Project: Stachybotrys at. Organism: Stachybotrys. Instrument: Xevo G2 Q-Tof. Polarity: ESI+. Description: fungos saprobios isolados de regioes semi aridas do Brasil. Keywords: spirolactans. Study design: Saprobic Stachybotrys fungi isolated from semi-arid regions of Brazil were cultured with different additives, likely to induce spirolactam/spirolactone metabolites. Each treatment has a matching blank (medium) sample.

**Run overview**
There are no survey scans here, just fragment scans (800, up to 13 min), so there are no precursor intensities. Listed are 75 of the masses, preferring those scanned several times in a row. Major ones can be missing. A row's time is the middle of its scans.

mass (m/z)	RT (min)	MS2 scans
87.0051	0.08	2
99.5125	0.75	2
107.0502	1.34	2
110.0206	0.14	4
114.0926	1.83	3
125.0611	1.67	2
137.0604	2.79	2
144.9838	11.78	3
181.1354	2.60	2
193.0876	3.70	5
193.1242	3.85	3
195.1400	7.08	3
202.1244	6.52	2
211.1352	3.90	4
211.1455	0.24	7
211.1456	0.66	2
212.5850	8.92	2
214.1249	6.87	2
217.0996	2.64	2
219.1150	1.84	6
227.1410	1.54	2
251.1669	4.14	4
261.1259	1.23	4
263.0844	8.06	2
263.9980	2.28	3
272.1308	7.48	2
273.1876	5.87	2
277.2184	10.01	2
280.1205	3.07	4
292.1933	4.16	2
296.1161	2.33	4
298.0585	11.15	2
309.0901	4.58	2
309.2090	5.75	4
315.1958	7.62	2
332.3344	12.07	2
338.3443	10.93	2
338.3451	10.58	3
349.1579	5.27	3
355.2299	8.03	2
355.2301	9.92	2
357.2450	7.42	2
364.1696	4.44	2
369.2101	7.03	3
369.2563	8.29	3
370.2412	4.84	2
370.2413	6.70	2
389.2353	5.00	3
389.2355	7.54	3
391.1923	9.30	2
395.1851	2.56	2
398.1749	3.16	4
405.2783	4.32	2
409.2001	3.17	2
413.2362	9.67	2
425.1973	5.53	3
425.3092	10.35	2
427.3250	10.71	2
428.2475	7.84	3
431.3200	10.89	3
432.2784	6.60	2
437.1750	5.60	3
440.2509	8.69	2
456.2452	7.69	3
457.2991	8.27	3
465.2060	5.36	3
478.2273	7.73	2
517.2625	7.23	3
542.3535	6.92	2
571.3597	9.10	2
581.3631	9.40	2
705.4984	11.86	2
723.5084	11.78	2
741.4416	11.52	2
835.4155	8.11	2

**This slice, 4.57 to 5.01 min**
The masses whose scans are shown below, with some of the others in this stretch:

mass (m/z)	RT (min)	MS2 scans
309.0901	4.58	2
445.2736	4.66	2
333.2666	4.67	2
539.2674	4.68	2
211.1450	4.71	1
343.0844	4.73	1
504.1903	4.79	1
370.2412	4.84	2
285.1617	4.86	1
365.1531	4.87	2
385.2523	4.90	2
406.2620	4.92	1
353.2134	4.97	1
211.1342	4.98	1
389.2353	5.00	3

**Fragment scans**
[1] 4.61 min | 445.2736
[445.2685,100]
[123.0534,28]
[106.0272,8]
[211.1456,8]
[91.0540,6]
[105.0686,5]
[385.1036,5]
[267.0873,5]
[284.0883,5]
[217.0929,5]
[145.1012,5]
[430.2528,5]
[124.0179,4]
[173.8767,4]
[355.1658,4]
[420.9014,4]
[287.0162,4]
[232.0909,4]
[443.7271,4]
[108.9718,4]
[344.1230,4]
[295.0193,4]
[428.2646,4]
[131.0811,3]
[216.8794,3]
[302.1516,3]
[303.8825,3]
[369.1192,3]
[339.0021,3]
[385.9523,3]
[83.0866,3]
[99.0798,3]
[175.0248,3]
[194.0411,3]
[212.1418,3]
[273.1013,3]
By mass alone: 145.1012 C11H13+, 131.0811 C5H11N2O2+, 91.0540 C7H7+.

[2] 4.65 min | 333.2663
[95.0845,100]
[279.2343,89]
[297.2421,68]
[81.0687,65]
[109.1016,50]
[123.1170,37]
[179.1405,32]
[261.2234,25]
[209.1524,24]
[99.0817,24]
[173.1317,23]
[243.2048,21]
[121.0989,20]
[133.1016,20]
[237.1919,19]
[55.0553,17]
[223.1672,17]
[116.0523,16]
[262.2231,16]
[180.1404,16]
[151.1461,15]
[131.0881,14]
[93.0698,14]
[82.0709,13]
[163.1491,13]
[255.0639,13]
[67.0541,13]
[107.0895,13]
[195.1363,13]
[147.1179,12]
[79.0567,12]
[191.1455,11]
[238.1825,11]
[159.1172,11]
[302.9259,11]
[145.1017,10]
Ion C18H37O5+, likely [M+H]+ of C18H36O5; structure open.

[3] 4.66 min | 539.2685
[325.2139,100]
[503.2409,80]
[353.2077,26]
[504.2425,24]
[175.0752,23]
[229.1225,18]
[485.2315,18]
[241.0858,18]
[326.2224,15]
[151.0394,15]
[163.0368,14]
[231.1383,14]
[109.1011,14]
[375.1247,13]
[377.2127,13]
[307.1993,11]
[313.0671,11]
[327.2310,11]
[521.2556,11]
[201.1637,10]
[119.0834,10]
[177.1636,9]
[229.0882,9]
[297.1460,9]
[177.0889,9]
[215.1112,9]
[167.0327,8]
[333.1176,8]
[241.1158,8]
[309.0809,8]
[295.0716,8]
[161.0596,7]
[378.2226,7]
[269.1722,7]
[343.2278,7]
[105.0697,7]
Ion formula probably C31H39O8+.
Annotated peaks: 105.0697 C8H9+ | 109.1011 C8H13+ | 151.0394 C8H7O3+ | 161.0596 C10H9O2+ | 167.0327 C8H7O4+ | 175.0752 C11H11O2+ | 177.1636 C13H21+ | 201.1637 C15H21+ | 229.1225 C15H17O2+ | 231.1383 C15H19O2+ | 241.0858 C15H13O3+ | 297.1460 C19H21O3+ | 325.2139 C22H29O2+ | 326.2224 C22H30O2+• | 327.2310 C22H31O2+ | 343.2278 C22H31O3+ | 377.2127 C25H29O3+ | 485.2315 C31H33O5+ (3 H2O lost) | 503.2409 C31H35O6+ (2 H2O lost) | 521.2556 C31H37O7+ (H2O lost)

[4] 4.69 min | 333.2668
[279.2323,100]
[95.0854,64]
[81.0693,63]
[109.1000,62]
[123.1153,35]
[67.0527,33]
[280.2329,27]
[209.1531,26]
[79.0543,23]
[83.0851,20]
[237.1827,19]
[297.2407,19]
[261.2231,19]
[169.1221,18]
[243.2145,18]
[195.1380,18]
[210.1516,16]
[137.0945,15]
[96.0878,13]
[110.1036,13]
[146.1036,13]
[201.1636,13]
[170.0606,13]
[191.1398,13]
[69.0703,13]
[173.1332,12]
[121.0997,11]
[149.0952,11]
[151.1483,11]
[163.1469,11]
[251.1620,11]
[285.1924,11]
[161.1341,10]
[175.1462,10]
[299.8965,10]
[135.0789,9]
Ion C18H37O5+, likely [M+H]+ of C18H36O5; structure open. Class: Fatty Acyls.
Annotated peaks: 69.0703 C5H9+ | 79.0543 C6H7+ | 81.0693 C6H9+ | 83.0851 C6H11+ | 95.0854 C7H11+ | 109.1000 C8H13+ | 149.0952 C10H13O+ | 151.1483 C11H19+ | 163.1469 C12H19+ | 169.1221 C10H17O2+ | 173.1332 C13H17+ | 201.1636 C15H21+ | 279.2323 C18H31O2+ (3 H2O lost) | 297.2407 C18H33O3+ (2 H2O lost)

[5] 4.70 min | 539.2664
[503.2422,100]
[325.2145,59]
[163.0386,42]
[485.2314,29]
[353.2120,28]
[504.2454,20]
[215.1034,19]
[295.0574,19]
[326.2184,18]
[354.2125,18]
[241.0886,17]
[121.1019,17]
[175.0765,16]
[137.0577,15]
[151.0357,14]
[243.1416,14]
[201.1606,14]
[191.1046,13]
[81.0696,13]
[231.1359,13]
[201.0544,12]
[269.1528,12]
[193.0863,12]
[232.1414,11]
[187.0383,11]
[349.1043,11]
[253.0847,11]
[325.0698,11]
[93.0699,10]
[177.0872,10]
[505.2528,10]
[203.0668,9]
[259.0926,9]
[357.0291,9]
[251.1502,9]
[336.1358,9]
By mass alone: 121.1019 C9H13+, 93.0699 C7H9+, 81.0696 C6H9+.

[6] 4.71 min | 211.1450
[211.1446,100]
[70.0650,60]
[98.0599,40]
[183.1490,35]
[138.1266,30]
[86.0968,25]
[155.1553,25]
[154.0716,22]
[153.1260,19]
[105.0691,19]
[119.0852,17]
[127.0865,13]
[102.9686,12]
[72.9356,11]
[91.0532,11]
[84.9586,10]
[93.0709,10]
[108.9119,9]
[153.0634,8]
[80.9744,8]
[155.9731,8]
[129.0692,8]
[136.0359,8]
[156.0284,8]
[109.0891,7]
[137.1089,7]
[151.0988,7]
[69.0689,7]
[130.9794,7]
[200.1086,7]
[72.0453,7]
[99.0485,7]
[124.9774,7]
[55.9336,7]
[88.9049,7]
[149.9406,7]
Tentatively Cyclo(proline-leucine), CC(C)CC1NC(=O)C2CCCN2C1=O or a related isomer (C11H18N2O2, [M+H]+). Class: Carboxylic acids and derivatives.
Annotated peaks: 69.0689 C5H9+ | 70.0650 C4H8N+ | 72.0453 C3H6NO+ | 86.0968 C5H12N+ | 91.0532 C7H7+ | 98.0599 C5H8NO+ | 105.0691 C8H9+ | 119.0852 C9H11+ (C2H8N2O2 lost) | 127.0865 C6H11N2O+ (C5H8O lost) | 129.0692 C10H9+ | 138.1266 C9H16N+ (C2H3NO2 lost) | 151.0988 C9H13NO+• | 153.1260 C10H17O+ (CH2N2O lost) | 183.1490 C10H19N2O+ (CO lost) | 211.1446 C11H19N2O2+ (precursor)

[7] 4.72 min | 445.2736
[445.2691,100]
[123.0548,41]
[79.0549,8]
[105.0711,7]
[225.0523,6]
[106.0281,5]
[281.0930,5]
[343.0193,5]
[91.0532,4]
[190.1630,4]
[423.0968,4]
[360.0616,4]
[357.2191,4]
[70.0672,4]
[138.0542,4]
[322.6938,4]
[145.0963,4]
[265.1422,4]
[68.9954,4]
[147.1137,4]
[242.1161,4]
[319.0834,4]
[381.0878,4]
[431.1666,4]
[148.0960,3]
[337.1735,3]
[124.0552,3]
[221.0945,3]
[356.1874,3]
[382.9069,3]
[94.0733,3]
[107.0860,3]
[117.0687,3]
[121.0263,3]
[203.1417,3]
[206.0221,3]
By mass alone: 148.0960 C6H14NO3+, 145.0963 C6H13N2O2+, 107.0860 C8H11+, 79.0549 C6H7+.

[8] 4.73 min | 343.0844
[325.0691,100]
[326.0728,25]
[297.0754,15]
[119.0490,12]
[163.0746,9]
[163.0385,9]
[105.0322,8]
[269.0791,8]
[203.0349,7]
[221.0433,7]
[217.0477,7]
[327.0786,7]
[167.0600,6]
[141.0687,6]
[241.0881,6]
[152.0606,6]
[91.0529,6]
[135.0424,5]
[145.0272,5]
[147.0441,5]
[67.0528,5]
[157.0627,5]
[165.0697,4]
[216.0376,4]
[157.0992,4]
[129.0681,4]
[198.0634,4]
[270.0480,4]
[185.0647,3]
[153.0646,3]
Ion C18H15O7+, likely [M+H]+ of C18H14O7; structure open.
Annotated peaks: 91.0529 C7H7+ | 105.0322 C7H5O+ | 119.0490 C8H7O+ | 141.0687 C11H9+ | 145.0272 C9H5O2+ | 147.0441 C9H7O2+ | 163.0385 C9H7O3+ | 163.0746 C10H11O2+ | 165.0697 C13H9+ | 217.0477 C12H9O4+ | 221.0433 C11H9O5+ | 269.0791 C16H13O4+ (C2H2O3 lost) | 297.0754 C17H13O5+ (CH2O2 lost) | 325.0691 C18H13O6+ (H2O lost)

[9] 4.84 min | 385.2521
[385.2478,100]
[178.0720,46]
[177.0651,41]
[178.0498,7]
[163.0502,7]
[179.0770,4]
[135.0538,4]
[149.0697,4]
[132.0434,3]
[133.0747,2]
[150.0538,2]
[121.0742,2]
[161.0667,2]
Ion C23H33N2O3+, likely [M+H]+ of C23H32N2O3; structure open. Class: Isoindoles and derivatives.
Structure candidates for C23H32N2O3 [M+H]+, most likely first: 0.20 CC1CCC2C(C)(C)C(O)CCC2(C)C12Cc1c(O)cc3c(c1O2)CNC3=N | 0.18 CC1CCC2C(C)(C)C(O)CCC2(C)C12Cc1c(O)cc3c(c1O2)C(N)=NC3 | 0.62 not listed
Annotated peaks: 132.0434 C8H6NO+ | 133.0747 C8H9N2+ | 149.0697 C8H9N2O+ | 150.0538 C8H8NO2+ | 163.0502 C8H7N2O2+ | 177.0651 C9H9N2O2+ | 178.0498 C9H8NO3+ | 178.0720 C9H10N2O2+• | 385.2478 C23H33N2O3+ (precursor)

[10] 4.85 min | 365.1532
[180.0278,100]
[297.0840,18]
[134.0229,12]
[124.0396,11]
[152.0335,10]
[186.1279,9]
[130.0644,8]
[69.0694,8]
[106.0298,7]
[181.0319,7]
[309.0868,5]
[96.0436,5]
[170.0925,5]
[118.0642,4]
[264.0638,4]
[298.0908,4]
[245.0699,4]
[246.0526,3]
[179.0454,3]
Ion C21H21N2O4+, likely [M+H]+ of C21H20N2O4; structure open.
Annotated peaks: 69.0694 C5H9+ | 96.0436 C5H6NO+ | 118.0642 C8H8N+ | 124.0396 C6H6NO2+ | 130.0644 C9H8N+ | 134.0229 C7H4NO2+ | 152.0335 C7H6NO3+ | 180.0278 C8H6NO4+ | 186.1279 C13H16N+ | 264.0638 C16H10NO3+ | 309.0868 C17H13N2O4+ (C4H8 lost)

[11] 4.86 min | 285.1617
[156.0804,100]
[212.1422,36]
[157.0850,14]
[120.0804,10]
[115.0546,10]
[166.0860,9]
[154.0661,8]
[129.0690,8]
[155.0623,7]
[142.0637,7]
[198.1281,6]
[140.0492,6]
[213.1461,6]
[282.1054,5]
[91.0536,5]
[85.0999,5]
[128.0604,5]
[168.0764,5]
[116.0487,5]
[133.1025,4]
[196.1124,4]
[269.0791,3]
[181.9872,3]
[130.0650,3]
Tentatively Penipaline A, CC(C)=CCc1cccc2c3c([nH]c12)CNC(C(=O)O)C3 (C17H20N2O2, [M+H]+).
Structure candidates for C17H20N2O2 [M+H]+, most likely first: 0.63 Penipaline A, CC(C)=CCc1cccc2c3c([nH]c12)CNC(C(=O)O)C3 | 0.05 O=C(O)C1Cc2c([nH]c3ccccc23)C2(CCCCC2)N1 | 0.32 not listed
Annotated peaks: 85.0999 C6H13+ | 91.0536 C7H7+ | 115.0546 C9H7+ | 116.0487 C8H6N+ | 120.0804 C8H10N+ | 129.0690 C10H9+ | 140.0492 C10H6N+ | 142.0637 C10H8N+ | 156.0804 C11H10N+ | 166.0860 C9H12NO2+ | 198.1281 C14H16N+ (C3H5NO2 lost) | 212.1422 C15H18N+ (C2H3NO2 lost)

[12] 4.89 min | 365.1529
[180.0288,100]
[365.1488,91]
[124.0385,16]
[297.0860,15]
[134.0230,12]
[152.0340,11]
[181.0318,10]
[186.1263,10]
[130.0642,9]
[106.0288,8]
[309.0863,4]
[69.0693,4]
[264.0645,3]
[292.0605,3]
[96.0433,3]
Ion C21H21N2O4+, likely [M+H]+ of C21H20N2O4; structure open.
Annotated peaks: 106.0288 C6H4NO+ | 124.0385 C6H6NO2+ | 130.0642 C9H8N+ | 134.0230 C7H4NO2+ | 152.0340 C7H6NO3+ | 180.0288 C8H6NO4+ | 186.1263 C13H16N+ | 297.0860 C16H13N2O4+ (C5H8 lost) | 309.0863 C17H13N2O4+ (C4H8 lost) | 365.1488 C21H21N2O4+ (precursor)

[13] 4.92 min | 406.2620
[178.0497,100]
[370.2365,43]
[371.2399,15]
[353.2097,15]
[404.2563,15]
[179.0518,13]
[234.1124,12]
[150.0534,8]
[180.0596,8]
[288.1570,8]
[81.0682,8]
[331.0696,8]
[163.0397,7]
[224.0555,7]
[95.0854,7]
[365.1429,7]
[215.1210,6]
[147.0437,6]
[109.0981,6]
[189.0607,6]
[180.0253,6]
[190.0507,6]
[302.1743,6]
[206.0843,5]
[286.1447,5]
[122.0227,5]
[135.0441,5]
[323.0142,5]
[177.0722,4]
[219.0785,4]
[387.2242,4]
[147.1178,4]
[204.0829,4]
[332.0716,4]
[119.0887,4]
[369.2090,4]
Composition C23H36NO5+; not identified further.
Annotated peaks: 95.0854 C7H11+ | 122.0227 C6H4NO2+ | 135.0441 C8H7O2+ | 147.0437 C9H7O2+ | 163.0397 C9H7O3+ | 178.0497 C9H8NO3+ | 190.0507 C10H8NO3+ | 219.0785 C16H11O+ | 224.0555 C10H10NO5+ | 234.1124 C13H16NO3+ | 288.1570 C17H22NO3+ | 302.1743 C18H24NO3+ | 353.2097 C23H29O3+ (2 H2O + NH3 lost) | 370.2365 C23H32NO3+ (2 H2O lost)

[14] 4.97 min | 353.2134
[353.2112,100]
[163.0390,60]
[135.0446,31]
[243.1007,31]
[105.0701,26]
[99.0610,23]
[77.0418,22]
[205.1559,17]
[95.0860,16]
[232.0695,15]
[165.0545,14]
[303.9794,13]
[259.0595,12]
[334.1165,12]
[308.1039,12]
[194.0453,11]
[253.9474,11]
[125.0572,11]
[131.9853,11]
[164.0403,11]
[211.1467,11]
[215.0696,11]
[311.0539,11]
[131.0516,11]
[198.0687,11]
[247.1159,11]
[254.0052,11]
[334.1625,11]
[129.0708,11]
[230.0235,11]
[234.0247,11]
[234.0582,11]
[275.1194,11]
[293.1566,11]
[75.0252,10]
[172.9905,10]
Ion formula probably C23H29O3+. Some main peaks are unassigned, so the spectrum may be mixed.

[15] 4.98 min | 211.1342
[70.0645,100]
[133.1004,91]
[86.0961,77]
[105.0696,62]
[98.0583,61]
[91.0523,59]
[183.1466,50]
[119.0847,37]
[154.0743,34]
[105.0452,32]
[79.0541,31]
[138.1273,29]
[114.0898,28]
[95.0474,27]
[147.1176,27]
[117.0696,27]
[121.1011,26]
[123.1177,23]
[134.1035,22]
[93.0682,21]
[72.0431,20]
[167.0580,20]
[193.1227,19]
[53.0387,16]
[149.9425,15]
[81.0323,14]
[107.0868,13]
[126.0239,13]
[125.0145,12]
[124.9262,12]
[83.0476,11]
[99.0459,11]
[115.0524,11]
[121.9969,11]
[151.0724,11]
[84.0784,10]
By mass alone: 147.1176 C11H15+, 133.1004 C10H13+, 121.1011 C9H13+, 105.0696 C8H9+, 79.0541 C6H7+, 53.0387 C4H5+.

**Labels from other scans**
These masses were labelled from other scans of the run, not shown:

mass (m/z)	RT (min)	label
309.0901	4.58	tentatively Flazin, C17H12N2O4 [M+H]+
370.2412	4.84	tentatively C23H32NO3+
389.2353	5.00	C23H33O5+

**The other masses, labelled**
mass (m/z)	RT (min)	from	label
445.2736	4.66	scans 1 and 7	unlabelled
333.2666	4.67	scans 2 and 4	probably C18H36O5 [M+H]+
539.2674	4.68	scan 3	tentatively C31H39O8+
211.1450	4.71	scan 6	tentatively Cyclo(proline-leucine) or an isomer, C11H18N2O2 [M+H]+
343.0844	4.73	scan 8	probably C18H14O7 [M+H]+
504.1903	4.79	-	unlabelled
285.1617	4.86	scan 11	tentatively Penipaline A, C17H20N2O2 [M+H]+
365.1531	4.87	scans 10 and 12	probably C21H20N2O4 [M+H]+
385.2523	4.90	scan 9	probably C23H32N2O3 [M+H]+
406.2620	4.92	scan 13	C23H36NO5+
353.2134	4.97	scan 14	tentatively C23H29O3+ (the spectrum may be mixed)
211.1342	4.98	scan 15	unlabelled